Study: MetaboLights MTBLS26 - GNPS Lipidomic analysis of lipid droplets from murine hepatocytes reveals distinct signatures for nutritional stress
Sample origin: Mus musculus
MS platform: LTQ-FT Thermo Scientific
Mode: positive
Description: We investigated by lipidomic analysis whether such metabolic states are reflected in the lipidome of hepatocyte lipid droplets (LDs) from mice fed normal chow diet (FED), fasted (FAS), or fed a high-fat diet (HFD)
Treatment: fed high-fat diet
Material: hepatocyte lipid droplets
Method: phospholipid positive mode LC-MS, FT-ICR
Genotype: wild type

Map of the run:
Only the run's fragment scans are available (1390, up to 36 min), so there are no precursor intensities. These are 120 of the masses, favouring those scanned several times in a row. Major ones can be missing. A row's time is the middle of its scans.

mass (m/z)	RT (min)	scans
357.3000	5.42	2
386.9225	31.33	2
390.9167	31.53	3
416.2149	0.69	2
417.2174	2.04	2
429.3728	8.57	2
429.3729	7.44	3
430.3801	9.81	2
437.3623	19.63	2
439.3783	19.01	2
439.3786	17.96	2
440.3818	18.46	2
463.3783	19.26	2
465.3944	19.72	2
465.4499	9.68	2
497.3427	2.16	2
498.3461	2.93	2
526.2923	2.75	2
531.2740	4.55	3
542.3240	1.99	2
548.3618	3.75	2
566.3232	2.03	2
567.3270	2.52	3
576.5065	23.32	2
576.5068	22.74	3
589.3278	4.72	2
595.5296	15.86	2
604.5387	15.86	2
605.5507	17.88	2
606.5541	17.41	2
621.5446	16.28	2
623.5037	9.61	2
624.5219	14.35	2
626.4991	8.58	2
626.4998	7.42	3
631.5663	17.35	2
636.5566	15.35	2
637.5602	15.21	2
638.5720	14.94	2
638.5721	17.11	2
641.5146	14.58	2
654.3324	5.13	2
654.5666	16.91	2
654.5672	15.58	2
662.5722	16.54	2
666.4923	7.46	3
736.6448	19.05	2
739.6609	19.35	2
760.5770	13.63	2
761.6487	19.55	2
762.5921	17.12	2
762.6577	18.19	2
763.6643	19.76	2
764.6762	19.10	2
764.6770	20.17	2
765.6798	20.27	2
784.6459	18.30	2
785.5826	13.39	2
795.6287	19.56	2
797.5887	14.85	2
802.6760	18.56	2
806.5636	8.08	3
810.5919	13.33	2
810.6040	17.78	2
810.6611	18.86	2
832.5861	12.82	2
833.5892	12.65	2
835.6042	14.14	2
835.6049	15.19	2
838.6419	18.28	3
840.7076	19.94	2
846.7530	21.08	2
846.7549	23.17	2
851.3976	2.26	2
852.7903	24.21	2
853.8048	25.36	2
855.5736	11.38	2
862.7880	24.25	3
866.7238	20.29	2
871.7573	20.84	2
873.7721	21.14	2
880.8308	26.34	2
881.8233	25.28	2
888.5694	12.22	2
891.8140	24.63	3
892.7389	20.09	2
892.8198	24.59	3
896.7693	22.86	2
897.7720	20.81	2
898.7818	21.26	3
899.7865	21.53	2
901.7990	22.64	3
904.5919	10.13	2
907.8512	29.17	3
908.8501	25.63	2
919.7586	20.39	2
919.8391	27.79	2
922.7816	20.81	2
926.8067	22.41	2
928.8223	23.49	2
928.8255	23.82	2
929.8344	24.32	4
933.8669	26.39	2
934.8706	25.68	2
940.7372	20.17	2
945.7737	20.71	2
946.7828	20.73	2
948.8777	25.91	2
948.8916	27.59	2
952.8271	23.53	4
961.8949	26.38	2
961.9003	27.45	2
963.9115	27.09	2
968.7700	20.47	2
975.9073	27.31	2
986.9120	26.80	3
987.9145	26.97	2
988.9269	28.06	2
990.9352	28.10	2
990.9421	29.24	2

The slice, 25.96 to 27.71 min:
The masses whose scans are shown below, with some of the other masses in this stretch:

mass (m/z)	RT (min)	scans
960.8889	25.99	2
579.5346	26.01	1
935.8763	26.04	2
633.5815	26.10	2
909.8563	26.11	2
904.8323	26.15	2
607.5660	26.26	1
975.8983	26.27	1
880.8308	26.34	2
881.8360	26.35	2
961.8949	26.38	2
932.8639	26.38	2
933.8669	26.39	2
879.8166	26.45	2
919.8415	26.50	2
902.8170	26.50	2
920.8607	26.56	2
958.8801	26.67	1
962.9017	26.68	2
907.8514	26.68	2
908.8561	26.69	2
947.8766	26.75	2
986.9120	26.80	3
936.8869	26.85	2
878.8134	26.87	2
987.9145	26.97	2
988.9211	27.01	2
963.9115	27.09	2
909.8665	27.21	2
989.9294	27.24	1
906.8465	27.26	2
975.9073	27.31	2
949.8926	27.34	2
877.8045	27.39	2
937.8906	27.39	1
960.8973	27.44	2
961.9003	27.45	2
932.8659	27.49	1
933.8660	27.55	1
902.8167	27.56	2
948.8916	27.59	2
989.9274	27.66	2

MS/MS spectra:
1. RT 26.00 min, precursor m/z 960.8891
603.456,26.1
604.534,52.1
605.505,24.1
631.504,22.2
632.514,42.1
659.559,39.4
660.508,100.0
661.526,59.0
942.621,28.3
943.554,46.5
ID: Tentative composition C61H116NO6+. What was isolated is the M+2 isotope of that ion.

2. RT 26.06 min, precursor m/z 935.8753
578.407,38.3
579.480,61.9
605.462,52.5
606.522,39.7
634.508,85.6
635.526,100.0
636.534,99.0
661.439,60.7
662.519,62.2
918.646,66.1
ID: Tentative composition C58H115N2O6+. Another ion of the same compound would help confirm this. Much of the strong signal is not assigned to this ion.

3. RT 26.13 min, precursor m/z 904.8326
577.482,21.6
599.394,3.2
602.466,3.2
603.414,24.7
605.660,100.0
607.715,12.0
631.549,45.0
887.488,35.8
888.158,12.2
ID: Tentative composition C57H110NO6+. Estimated probability 0.59.
Peak formulas, by exact mass: 605.660: C42H85O+ | 577.482: C36H65O5+

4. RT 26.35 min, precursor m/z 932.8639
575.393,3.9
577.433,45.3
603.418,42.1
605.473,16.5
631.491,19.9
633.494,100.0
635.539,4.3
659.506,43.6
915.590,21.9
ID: Tentative composition C59H114NO6+. A better scan would help confirm this. Much of the strong signal is not assigned to this ion.

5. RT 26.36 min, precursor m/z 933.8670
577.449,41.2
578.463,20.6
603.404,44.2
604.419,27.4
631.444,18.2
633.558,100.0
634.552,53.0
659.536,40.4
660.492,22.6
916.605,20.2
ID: Tentative composition C59H114NO6+. What was isolated is the M+1 isotope of that ion.

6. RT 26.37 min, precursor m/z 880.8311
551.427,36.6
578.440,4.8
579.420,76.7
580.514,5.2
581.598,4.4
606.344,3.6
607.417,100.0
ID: Tentative composition C55H110NO6+. A better scan would help confirm this. Much of the strong signal is not assigned to this ion.

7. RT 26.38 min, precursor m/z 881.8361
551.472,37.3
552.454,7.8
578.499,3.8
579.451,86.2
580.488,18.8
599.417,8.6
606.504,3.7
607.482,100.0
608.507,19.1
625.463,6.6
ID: Tentative composition C55H110NO6+. What was isolated is the M+1 isotope of that ion.

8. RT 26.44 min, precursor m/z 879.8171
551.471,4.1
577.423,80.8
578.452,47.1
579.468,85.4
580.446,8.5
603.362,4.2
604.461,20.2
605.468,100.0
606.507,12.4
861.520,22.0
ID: Tentative composition C55H108NO6+. What was isolated is the M+1 isotope of that ion.

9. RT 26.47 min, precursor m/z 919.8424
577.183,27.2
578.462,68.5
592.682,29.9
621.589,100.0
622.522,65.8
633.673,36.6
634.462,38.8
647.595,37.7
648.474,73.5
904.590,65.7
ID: Tentative composition C57H111N2O6+. Another ion of the same compound would help confirm this. Estimated probability 0.61.
Peak formulas, by exact mass: 621.589: C39H77N2O3+

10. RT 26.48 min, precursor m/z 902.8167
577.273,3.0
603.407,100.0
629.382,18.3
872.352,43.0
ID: Tentative composition C57H108NO6+. Much of the strong signal is not assigned to this ion.

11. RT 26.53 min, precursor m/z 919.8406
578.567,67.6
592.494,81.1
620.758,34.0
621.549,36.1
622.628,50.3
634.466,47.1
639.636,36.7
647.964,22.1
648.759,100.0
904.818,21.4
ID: Tentative composition C57H111N2O6+. Another ion of the same compound would help confirm this. Estimated probability 0.72.
Peak formulas, by exact mass: 639.636: C40H83N2O3+ | 621.549: C39H73O5+ | 592.494: C36H66NO5+

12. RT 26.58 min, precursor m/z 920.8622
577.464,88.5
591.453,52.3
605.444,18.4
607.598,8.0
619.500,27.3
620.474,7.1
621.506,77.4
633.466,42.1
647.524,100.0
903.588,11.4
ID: Tentative composition C58H114NO6+. Much of the strong signal is not assigned to this ion.

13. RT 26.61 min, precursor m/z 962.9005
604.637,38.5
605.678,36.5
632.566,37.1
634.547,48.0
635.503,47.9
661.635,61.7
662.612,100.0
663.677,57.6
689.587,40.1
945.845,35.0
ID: Tentative composition C61H118NO6+. What was isolated is the M+2 isotope of that ion. Estimated probability 0.60.

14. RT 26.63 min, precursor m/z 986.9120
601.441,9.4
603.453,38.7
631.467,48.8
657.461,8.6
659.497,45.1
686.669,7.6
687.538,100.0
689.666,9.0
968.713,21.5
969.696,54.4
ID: Tentative composition C63H120NO6+. Much of the strong signal is not assigned to this ion.

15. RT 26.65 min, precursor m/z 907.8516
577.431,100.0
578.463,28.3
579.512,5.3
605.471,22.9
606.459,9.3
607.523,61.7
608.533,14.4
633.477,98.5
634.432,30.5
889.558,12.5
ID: Tentative composition C57H112NO6+. What was isolated is the M+1 isotope of that ion.

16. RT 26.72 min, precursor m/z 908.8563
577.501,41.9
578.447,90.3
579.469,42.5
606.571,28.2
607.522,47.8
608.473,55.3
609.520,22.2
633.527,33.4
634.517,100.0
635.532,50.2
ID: Tentative composition C57H112NO6+. What was isolated is the M+2 isotope of that ion.

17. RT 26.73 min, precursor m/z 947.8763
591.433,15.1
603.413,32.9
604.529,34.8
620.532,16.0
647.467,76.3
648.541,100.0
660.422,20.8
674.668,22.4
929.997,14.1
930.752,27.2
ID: Tentative composition C59H115N2O6+. Another ion of the same compound would help confirm this. Much of the strong signal is not assigned to this ion.

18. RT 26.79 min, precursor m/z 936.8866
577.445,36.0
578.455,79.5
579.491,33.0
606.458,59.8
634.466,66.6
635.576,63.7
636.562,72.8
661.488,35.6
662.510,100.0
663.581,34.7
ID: Tentative composition C59H116NO6+. What was isolated is the M+2 isotope of that ion.

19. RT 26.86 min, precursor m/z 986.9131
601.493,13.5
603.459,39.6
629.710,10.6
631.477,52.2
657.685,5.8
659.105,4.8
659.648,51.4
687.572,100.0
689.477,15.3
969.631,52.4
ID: Tentative composition C63H120NO6+. Much of the strong signal is not assigned to this ion.

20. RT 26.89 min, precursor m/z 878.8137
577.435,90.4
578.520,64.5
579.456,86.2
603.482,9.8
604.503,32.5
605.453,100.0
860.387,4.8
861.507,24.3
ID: Tentative composition C55H108NO6+. A better scan would help confirm this. Much of the strong signal is not assigned to this ion.

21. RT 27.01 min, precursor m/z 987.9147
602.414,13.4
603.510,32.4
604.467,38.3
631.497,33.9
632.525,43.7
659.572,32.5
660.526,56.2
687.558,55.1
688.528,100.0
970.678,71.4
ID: Tentative composition C63H120NO6+. What was isolated is the M+1 isotope of that ion.

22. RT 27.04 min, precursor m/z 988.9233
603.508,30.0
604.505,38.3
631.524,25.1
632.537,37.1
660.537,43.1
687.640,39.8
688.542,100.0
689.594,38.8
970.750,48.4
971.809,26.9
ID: Tentative composition C63H122NO6+. Much of the strong signal is not assigned to this ion.

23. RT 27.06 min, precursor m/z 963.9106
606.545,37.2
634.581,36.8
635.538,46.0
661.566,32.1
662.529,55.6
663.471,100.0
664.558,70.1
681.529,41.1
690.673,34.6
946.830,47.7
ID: Tentative composition C61H120NO6+. What was isolated is the M+1 isotope of that ion.

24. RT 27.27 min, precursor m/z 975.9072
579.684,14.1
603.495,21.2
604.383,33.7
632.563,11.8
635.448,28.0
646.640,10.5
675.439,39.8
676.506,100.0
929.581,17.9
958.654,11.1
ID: Tentative composition C61H119N2O6+. Another ion of the same compound would help confirm this. Much of the strong signal is not assigned to this ion.

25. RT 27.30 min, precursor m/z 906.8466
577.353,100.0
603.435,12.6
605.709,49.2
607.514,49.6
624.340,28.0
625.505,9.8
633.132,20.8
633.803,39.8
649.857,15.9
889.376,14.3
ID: Composition C57H112NO6+; not identified further. A better scan would help confirm this. Much of the strong signal is not assigned to this ion.

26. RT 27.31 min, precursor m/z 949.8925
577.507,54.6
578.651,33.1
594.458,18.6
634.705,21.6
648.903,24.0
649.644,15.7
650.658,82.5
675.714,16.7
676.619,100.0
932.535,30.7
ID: Tentative composition C59H117N2O6+. Another ion of the same compound would help confirm this. Estimated probability 0.51.
Peak formulas, by exact mass: 676.619: C43H82NO4+ | 675.714: C45H91N2O+ | 649.644: C43H85O3+

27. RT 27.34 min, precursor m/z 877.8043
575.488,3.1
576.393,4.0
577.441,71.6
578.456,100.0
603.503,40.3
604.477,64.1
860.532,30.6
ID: Tentative composition C55H106NO6+. What was isolated is the M+1 isotope of that ion.

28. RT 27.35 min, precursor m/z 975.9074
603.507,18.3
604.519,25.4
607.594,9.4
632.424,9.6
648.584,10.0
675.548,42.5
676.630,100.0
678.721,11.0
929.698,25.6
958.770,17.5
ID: Tentative composition C61H119N2O6+. Another ion of the same compound would help confirm this. Estimated probability 0.70.
Peak formulas, by exact mass: 676.630: C43H82NO4+

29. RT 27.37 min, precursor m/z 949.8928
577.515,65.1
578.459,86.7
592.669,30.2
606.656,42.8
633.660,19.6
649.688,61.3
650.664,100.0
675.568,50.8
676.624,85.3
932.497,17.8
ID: Tentative composition C59H117N2O6+. Another ion of the same compound would help confirm this. Estimated probability 0.63.
Peak formulas, by exact mass: 676.624: C43H82NO4+ | 649.688: C44H89O2+ | 606.656: C41H84NO+

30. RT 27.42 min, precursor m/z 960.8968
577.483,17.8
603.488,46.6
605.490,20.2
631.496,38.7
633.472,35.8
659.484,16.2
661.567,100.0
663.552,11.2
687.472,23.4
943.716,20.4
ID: Tentative composition C61H118NO6+. A better scan would help confirm this. Much of the strong signal is not assigned to this ion.

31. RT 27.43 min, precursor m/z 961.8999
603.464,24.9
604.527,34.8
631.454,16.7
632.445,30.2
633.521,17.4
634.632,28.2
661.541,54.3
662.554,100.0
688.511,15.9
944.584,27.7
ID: Tentative composition C61H118NO6+. What was isolated is the M+1 isotope of that ion.

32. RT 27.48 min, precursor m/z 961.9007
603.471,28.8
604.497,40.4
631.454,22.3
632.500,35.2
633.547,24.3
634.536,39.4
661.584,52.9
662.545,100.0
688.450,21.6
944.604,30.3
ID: Tentative composition C61H118NO6+. What was isolated is the M+1 isotope of that ion.

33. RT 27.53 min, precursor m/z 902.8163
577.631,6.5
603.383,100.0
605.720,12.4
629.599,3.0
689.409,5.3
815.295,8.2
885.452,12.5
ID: Tentative composition C57H108NO6+. Much of the strong signal is not assigned to this ion.

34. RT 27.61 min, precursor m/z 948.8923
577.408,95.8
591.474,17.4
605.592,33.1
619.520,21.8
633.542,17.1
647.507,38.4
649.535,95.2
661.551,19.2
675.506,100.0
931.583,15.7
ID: Tentative composition C60H118NO6+. Much of the strong signal is not assigned to this ion.

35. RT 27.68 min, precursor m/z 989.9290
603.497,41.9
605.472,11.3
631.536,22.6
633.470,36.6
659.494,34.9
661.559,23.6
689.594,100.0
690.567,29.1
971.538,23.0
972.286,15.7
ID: Tentative composition C63H122NO6+. What was isolated is the M+1 isotope of that ion.

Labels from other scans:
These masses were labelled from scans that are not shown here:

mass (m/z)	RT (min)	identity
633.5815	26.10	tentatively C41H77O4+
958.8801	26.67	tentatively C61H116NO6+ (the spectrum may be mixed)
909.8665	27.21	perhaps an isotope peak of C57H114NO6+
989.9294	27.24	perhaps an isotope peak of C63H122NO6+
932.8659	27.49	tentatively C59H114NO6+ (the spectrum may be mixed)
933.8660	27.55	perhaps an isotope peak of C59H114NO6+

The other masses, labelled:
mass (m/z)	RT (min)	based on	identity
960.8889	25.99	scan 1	perhaps an isotope peak of C61H116NO6+
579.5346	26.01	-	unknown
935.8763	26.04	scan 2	tentatively C58H115N2O6+ (the spectrum may be mixed)
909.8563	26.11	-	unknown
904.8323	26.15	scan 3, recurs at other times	tentatively C57H110NO6+ (perhaps background, or a peak's tail)
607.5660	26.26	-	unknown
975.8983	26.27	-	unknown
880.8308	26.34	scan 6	tentatively C55H110NO6+ (the spectrum may be mixed)
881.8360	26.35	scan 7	perhaps an isotope peak of C55H110NO6+
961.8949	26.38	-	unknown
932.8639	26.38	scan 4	tentatively C59H114NO6+ (the spectrum may be mixed)
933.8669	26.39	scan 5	perhaps an isotope peak of C59H114NO6+
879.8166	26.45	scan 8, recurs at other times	perhaps an isotope peak of C55H108NO6+ (perhaps background, or a peak's tail)
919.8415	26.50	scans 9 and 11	tentatively C57H111N2O6+
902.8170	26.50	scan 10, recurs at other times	tentatively C57H108NO6+ (the spectrum may be mixed) (perhaps background, or a peak's tail)
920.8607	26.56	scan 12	tentatively C58H114NO6+ (the spectrum may be mixed)
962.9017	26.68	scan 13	perhaps an isotope peak of C61H118NO6+
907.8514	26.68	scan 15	perhaps an isotope peak of C57H112NO6+
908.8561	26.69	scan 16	perhaps an isotope peak of C57H112NO6+
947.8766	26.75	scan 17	tentatively C59H115N2O6+ (the spectrum may be mixed)
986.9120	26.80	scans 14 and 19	tentatively C63H120NO6+ (the spectrum may be mixed)
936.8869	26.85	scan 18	perhaps an isotope peak of C59H116NO6+
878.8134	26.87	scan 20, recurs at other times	tentatively C55H108NO6+ (the spectrum may be mixed) (perhaps background, or a peak's tail)
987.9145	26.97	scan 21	perhaps an isotope peak of C63H120NO6+
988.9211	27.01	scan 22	tentatively C63H122NO6+ (the spectrum may be mixed)
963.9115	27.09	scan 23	perhaps an isotope peak of C61H120NO6+
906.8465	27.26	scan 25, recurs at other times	probably C57H112NO6+ (the spectrum may be mixed) (perhaps background, or a peak's tail)
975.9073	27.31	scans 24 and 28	tentatively C61H119N2O6+ (the spectrum may be mixed)
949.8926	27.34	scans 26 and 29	tentatively C59H117N2O6+
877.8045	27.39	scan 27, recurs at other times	perhaps an isotope peak of C55H106NO6+ (perhaps background, or a peak's tail)
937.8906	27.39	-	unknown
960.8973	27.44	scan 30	tentatively C61H118NO6+ (the spectrum may be mixed)
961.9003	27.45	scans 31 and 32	perhaps an isotope peak of C61H118NO6+
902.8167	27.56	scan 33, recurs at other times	tentatively C57H108NO6+ (the spectrum may be mixed) (perhaps background, or a peak's tail)
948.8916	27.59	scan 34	tentatively C60H118NO6+ (the spectrum may be mixed)
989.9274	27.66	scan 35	perhaps an isotope peak of C63H122NO6+